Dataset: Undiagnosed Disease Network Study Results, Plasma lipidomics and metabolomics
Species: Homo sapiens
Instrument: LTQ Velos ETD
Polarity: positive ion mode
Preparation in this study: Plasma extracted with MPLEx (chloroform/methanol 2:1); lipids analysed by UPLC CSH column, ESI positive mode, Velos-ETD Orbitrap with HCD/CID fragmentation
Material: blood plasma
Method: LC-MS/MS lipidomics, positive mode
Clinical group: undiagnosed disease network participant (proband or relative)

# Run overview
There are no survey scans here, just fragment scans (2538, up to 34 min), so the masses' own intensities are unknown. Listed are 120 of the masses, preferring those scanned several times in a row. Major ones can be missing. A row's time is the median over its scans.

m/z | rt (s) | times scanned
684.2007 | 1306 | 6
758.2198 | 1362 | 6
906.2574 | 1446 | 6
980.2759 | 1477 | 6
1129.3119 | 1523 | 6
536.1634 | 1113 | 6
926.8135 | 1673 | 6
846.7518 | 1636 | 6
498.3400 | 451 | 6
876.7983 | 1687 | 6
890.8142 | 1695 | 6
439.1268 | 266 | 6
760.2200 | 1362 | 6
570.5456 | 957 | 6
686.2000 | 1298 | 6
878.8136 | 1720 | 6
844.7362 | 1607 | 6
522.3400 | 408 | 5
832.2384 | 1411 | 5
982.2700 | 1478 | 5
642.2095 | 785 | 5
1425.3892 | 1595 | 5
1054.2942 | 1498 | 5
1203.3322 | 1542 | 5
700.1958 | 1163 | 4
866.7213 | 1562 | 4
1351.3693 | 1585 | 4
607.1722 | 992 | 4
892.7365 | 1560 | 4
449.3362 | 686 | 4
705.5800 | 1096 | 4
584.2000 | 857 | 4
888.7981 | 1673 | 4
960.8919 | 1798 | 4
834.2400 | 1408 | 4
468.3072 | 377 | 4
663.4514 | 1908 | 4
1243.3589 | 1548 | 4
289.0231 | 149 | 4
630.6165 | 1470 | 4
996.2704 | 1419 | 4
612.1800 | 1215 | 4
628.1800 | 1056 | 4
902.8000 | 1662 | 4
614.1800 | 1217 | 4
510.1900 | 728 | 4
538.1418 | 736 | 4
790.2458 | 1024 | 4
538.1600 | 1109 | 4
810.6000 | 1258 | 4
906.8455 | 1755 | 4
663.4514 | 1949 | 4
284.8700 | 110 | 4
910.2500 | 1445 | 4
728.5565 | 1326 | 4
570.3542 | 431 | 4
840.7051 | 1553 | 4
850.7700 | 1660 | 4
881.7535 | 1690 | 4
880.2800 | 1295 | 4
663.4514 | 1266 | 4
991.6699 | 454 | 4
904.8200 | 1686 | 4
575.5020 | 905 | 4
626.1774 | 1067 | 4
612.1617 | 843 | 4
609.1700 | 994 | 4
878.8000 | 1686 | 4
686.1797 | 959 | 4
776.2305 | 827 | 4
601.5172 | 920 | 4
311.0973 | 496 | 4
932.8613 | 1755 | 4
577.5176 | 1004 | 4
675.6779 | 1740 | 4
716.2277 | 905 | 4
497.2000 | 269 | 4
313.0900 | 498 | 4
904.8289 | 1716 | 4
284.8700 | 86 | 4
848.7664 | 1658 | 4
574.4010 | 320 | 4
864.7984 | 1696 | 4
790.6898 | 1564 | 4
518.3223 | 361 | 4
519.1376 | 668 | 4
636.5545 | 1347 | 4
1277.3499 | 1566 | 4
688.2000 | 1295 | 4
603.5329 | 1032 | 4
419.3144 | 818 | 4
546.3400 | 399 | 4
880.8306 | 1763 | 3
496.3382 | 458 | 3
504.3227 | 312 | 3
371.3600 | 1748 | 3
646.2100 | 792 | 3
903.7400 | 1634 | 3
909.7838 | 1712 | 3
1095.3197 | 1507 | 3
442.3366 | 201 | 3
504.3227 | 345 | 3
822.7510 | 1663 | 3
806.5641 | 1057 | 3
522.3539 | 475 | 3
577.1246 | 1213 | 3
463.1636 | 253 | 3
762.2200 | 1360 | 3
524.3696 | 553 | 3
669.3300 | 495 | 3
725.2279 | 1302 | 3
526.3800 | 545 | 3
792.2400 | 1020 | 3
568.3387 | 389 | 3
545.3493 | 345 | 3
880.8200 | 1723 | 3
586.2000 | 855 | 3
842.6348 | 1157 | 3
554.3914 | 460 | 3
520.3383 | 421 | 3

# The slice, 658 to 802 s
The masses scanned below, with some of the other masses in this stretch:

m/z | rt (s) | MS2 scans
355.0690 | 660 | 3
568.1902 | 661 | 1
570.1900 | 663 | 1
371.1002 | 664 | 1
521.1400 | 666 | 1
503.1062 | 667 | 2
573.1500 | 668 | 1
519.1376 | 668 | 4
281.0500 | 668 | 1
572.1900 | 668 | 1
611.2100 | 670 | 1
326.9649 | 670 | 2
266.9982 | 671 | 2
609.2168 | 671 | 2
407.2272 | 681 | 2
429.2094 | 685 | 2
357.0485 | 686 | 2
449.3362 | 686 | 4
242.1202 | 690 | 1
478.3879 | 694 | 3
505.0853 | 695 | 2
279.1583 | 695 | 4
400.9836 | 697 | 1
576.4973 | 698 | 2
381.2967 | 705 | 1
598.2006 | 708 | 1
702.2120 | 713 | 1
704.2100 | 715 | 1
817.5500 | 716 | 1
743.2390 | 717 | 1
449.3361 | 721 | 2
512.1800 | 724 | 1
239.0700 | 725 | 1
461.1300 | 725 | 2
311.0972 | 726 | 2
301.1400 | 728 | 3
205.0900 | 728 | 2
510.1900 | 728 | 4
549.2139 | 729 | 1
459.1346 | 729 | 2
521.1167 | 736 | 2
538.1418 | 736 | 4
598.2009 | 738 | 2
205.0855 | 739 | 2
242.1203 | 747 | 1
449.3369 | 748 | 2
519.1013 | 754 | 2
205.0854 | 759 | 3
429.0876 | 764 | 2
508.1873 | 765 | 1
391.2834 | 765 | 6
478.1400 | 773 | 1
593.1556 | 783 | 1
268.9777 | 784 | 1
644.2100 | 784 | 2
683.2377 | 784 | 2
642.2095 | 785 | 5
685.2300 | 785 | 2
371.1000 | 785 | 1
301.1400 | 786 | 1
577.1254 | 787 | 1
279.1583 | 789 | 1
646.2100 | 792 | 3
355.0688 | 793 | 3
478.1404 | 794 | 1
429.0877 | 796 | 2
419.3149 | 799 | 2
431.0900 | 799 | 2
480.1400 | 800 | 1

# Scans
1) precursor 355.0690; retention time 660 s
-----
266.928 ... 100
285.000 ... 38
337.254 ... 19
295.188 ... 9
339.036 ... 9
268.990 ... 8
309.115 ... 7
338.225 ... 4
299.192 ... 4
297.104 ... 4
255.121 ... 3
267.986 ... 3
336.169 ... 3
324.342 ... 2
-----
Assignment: Likely siloxane background ion. A better scan would help confirm this.

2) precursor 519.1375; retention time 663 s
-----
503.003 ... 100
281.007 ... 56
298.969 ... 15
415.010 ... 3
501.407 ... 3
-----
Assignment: Likely siloxane background ion. A better scan would help confirm this.

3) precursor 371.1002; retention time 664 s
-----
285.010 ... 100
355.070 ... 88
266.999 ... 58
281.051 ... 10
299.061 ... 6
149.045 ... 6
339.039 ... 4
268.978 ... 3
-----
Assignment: Likely siloxane background ion. A better scan would help confirm this.

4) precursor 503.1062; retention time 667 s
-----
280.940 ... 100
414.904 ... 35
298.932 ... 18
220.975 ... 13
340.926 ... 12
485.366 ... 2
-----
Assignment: Likely inorganic or metal-containing ion.

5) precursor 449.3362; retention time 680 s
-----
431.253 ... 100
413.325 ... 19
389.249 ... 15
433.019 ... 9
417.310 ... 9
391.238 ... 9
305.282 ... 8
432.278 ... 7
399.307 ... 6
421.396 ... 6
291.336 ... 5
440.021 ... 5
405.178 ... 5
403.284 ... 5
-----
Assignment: Best ion formula, uncertain: C26H45N2O4+. A better scan would help confirm this. Much of the strong signal is not assigned to this ion.

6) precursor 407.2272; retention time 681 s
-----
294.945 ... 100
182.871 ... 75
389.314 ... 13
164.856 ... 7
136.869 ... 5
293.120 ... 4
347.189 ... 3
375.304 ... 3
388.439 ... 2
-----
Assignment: The ion is C20H39O4S2+. A better scan would help confirm this. Much of the strong signal is not assigned to this ion.

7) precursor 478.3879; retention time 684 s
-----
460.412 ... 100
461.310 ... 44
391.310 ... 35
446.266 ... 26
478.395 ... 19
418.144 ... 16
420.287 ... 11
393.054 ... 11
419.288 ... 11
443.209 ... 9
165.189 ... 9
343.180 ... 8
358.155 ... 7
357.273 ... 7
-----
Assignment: Best ion formula, uncertain: C29H52NO4+. A better scan would help confirm this. Much of the strong signal is not assigned to this ion.

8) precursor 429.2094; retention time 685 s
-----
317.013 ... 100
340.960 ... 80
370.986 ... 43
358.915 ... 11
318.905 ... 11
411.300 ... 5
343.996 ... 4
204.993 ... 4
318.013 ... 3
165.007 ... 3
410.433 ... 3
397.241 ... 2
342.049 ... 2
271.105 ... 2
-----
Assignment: The ion is C20H38NaO4S2+. This ion alone may not settle the call. Much of the strong signal is not assigned to this ion.

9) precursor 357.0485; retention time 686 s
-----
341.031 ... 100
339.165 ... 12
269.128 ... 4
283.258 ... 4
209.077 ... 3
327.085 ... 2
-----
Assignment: Likely siloxane background ion. A better scan would help confirm this.

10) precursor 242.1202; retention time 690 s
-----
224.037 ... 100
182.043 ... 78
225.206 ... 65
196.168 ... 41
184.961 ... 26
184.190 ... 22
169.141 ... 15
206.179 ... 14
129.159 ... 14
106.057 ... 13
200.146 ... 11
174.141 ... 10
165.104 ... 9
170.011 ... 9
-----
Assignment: Best ion formula, uncertain: C12H20NO2S+. A better scan would help confirm this. Much of the strong signal is not assigned to this ion.

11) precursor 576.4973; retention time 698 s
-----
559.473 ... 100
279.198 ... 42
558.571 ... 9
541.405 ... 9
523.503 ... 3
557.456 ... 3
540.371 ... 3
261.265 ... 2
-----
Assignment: Best ion formula, uncertain: C36H66NO4+. A better scan would help confirm this.
Peaks:
559.473: C36H63O4+ loss of NH3
279.198: C20H25N+•

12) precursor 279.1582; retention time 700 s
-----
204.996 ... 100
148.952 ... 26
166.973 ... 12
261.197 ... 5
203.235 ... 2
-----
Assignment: Best ion formula, uncertain: C16H23O4+. Much of the strong signal is not assigned to this ion.

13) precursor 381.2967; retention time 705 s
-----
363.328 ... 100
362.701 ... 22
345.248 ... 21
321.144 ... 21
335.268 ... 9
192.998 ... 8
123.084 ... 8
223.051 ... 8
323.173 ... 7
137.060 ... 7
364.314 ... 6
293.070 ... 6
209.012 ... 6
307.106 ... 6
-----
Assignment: Best ion formula, uncertain: C21H42NaO4+. This ion alone may not settle the call. Much of the strong signal is not assigned to this ion.

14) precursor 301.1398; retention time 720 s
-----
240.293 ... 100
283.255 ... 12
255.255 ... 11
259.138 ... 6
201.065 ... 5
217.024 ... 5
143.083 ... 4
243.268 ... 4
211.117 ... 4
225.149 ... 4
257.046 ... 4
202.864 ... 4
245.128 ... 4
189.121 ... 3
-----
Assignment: The ion is C16H22NaO4+. A better scan would help confirm this.

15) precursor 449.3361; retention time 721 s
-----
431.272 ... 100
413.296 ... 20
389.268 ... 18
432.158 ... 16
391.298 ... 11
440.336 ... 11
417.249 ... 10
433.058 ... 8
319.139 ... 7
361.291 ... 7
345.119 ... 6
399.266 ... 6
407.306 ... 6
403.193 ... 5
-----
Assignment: Best ion formula, uncertain: C26H45N2O4+. A better scan would help confirm this. Much of the strong signal is not assigned to this ion.

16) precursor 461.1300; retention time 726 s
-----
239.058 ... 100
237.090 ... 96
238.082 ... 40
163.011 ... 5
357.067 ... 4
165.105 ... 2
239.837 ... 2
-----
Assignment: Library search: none. Formula candidates: C21H25N4O4S2+, score 0.46.

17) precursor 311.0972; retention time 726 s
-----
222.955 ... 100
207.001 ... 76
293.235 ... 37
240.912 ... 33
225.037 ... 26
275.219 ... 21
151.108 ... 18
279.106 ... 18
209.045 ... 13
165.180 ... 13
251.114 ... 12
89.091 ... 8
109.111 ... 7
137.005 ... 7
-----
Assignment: Likely siloxane background ion. A better scan would help confirm this.

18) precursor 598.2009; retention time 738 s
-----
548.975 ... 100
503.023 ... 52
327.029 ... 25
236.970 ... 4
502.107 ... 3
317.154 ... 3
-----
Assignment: Likely siloxane background ion. A better scan would help confirm this.

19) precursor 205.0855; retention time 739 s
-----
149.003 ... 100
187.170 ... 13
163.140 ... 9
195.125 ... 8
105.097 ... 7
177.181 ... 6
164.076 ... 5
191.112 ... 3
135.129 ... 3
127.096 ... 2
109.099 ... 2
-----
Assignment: Best ion formula, uncertain: C12H13O3+. A better scan would help confirm this. Much of the strong signal is not assigned to this ion.

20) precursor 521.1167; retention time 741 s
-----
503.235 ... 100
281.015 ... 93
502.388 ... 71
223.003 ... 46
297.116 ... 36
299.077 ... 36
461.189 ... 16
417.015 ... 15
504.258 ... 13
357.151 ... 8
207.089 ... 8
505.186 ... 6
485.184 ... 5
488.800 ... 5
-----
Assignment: Likely siloxane background ion. A better scan would help confirm this.

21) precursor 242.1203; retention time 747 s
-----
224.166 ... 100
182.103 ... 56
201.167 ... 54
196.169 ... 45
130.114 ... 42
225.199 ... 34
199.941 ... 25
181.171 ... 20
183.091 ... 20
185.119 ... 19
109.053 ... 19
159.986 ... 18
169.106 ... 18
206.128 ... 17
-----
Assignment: Best ion formula, uncertain: C12H20NO2S+. A better scan would help confirm this. Much of the strong signal is not assigned to this ion.

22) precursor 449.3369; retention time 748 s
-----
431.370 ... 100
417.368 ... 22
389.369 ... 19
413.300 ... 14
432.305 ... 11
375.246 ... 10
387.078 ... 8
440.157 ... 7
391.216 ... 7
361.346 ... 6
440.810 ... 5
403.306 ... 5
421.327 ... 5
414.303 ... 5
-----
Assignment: Best ion formula, uncertain: C26H45N2O4+. A better scan would help confirm this. Much of the strong signal is not assigned to this ion.

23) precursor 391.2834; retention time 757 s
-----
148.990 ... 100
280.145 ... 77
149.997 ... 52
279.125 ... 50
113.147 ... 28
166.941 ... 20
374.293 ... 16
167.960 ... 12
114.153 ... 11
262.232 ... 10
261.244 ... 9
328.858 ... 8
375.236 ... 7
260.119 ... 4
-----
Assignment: Best ion formula, uncertain: C24H39O4+. A better scan would help confirm this. Much of the strong signal is not assigned to this ion.

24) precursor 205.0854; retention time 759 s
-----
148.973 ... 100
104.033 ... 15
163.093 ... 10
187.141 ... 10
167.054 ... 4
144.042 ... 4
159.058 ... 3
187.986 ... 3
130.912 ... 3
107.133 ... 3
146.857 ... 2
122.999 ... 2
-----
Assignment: Best ion formula, uncertain: C12H13O3+. A better scan would help confirm this. Much of the strong signal is not assigned to this ion.

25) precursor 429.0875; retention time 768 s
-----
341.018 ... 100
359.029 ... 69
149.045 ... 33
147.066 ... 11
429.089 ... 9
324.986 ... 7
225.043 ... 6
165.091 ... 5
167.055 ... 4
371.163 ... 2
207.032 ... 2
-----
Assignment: Likely siloxane background ion.

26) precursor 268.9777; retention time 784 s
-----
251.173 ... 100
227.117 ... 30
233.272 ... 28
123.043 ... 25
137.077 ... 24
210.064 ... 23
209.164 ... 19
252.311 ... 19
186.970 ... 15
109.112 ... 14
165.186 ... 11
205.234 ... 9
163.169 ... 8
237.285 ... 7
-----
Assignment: Likely inorganic or metal-containing ion. A better scan would help confirm this.

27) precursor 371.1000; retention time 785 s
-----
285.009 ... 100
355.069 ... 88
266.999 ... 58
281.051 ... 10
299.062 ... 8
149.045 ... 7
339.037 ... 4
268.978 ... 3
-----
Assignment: Likely siloxane background ion. A better scan would help confirm this.

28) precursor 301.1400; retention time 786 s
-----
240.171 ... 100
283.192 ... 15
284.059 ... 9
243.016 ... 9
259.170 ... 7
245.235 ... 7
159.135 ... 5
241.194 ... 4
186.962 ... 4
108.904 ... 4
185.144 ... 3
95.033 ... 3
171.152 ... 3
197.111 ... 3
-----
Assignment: Best ion formula, uncertain: C16H22NaO4+.

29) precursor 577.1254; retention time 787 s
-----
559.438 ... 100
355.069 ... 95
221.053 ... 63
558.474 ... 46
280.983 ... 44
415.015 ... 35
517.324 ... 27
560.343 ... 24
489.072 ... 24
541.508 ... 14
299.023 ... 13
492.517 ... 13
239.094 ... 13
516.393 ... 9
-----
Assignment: Likely siloxane background ion. A better scan would help confirm this.

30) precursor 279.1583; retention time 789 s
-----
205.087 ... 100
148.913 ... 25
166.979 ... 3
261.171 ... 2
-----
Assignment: The ion is C16H23O4+. A better scan would help confirm this.

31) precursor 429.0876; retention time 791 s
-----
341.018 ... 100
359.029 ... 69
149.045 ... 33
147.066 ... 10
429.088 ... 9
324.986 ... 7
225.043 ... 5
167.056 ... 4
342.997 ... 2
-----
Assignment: Likely siloxane background ion.

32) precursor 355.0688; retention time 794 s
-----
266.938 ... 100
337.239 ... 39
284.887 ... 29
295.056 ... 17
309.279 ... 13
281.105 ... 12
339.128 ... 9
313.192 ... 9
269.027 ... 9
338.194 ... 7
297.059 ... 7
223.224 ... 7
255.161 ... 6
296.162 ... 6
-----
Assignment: Likely siloxane background ion. A better scan would help confirm this.

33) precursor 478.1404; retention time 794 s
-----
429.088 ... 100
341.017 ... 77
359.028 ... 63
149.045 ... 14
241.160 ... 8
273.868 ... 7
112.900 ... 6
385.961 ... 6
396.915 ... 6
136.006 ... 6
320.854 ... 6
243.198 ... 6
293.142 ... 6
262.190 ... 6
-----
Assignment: Likely siloxane background ion.

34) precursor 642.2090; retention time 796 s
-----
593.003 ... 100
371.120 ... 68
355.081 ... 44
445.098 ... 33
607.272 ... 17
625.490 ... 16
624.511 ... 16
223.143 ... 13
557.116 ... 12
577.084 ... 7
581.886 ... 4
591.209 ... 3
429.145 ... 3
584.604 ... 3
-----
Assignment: Likely siloxane background ion. A better scan would help confirm this.

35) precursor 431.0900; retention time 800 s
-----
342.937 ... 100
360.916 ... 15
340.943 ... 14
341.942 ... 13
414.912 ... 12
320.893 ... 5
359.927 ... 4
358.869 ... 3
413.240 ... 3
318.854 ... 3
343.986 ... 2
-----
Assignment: Likely inorganic or metal-containing ion.

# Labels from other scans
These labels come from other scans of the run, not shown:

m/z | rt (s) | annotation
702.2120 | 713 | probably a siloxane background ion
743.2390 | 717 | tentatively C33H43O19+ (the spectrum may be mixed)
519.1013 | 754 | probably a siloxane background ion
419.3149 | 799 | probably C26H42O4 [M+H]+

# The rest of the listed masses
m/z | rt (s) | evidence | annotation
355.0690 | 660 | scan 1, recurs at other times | probably a siloxane background ion (perhaps background, or a peak's tail)
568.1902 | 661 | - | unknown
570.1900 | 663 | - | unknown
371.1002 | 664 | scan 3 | probably a siloxane background ion
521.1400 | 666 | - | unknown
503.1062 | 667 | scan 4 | probably an inorganic or metal-containing ion
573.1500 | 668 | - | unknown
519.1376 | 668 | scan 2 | probably a siloxane background ion
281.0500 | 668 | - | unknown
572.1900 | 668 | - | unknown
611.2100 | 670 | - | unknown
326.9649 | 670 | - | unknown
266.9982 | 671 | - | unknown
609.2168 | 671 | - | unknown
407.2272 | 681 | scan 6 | probably C20H39O4S2+ (the spectrum may be mixed)
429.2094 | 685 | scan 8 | probably C20H38NaO4S2+ (the spectrum may be mixed)
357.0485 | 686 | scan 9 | probably a siloxane background ion
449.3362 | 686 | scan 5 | tentatively C26H45N2O4+ (the spectrum may be mixed)
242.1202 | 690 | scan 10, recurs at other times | tentatively C12H20NO2S+ (the spectrum may be mixed) (perhaps background, or a peak's tail)
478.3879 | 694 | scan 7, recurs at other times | tentatively C29H52NO4+ (the spectrum may be mixed) (perhaps background, or a peak's tail)
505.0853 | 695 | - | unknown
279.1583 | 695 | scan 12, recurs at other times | tentatively C16H23O4+ (the spectrum may be mixed) (perhaps background, or a peak's tail)
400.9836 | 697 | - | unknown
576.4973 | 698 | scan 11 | tentatively C36H66NO4+
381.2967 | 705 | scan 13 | tentatively C21H42NaO4+ (the spectrum may be mixed)
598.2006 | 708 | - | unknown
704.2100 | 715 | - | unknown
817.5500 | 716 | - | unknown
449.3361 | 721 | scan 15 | tentatively C26H45N2O4+ (the spectrum may be mixed)
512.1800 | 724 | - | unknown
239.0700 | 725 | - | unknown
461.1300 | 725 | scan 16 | unknown
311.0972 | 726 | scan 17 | probably a siloxane background ion
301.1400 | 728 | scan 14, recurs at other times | probably C16H22NaO4+ (perhaps background, or a peak's tail)
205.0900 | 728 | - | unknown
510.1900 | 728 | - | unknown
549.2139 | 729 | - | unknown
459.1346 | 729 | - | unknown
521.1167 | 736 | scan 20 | probably a siloxane background ion
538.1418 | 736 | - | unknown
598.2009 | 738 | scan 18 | probably a siloxane background ion
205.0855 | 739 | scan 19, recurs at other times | tentatively C12H13O3+ (the spectrum may be mixed) (perhaps background, or a peak's tail)
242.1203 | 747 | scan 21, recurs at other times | tentatively C12H20NO2S+ (the spectrum may be mixed) (perhaps background, or a peak's tail)
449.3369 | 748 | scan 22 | tentatively C26H45N2O4+ (the spectrum may be mixed)
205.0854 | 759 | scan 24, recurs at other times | tentatively C12H13O3+ (the spectrum may be mixed) (perhaps background, or a peak's tail)
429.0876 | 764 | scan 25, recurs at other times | probably a siloxane background ion (perhaps background, or a peak's tail)
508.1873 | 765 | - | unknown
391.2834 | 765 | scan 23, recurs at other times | tentatively C24H39O4+ (the spectrum may be mixed) (perhaps background, or a peak's tail)
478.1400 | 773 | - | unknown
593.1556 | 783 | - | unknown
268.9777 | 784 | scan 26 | probably an inorganic or metal-containing ion
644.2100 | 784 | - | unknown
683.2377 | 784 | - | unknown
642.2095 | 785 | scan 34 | probably a siloxane background ion
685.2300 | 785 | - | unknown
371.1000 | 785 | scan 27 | probably a siloxane background ion
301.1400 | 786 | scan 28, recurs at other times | tentatively C16H22NaO4+ (perhaps background, or a peak's tail)
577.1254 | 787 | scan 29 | probably a siloxane background ion
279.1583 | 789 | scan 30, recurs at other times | probably C16H23O4+ (perhaps background, or a peak's tail)
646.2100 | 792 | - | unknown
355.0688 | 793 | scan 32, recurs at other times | probably a siloxane background ion (perhaps background, or a peak's tail)
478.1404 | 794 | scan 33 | probably a siloxane background ion
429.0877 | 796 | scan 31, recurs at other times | probably a siloxane background ion (perhaps background, or a peak's tail)
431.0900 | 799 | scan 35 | probably an inorganic or metal-containing ion
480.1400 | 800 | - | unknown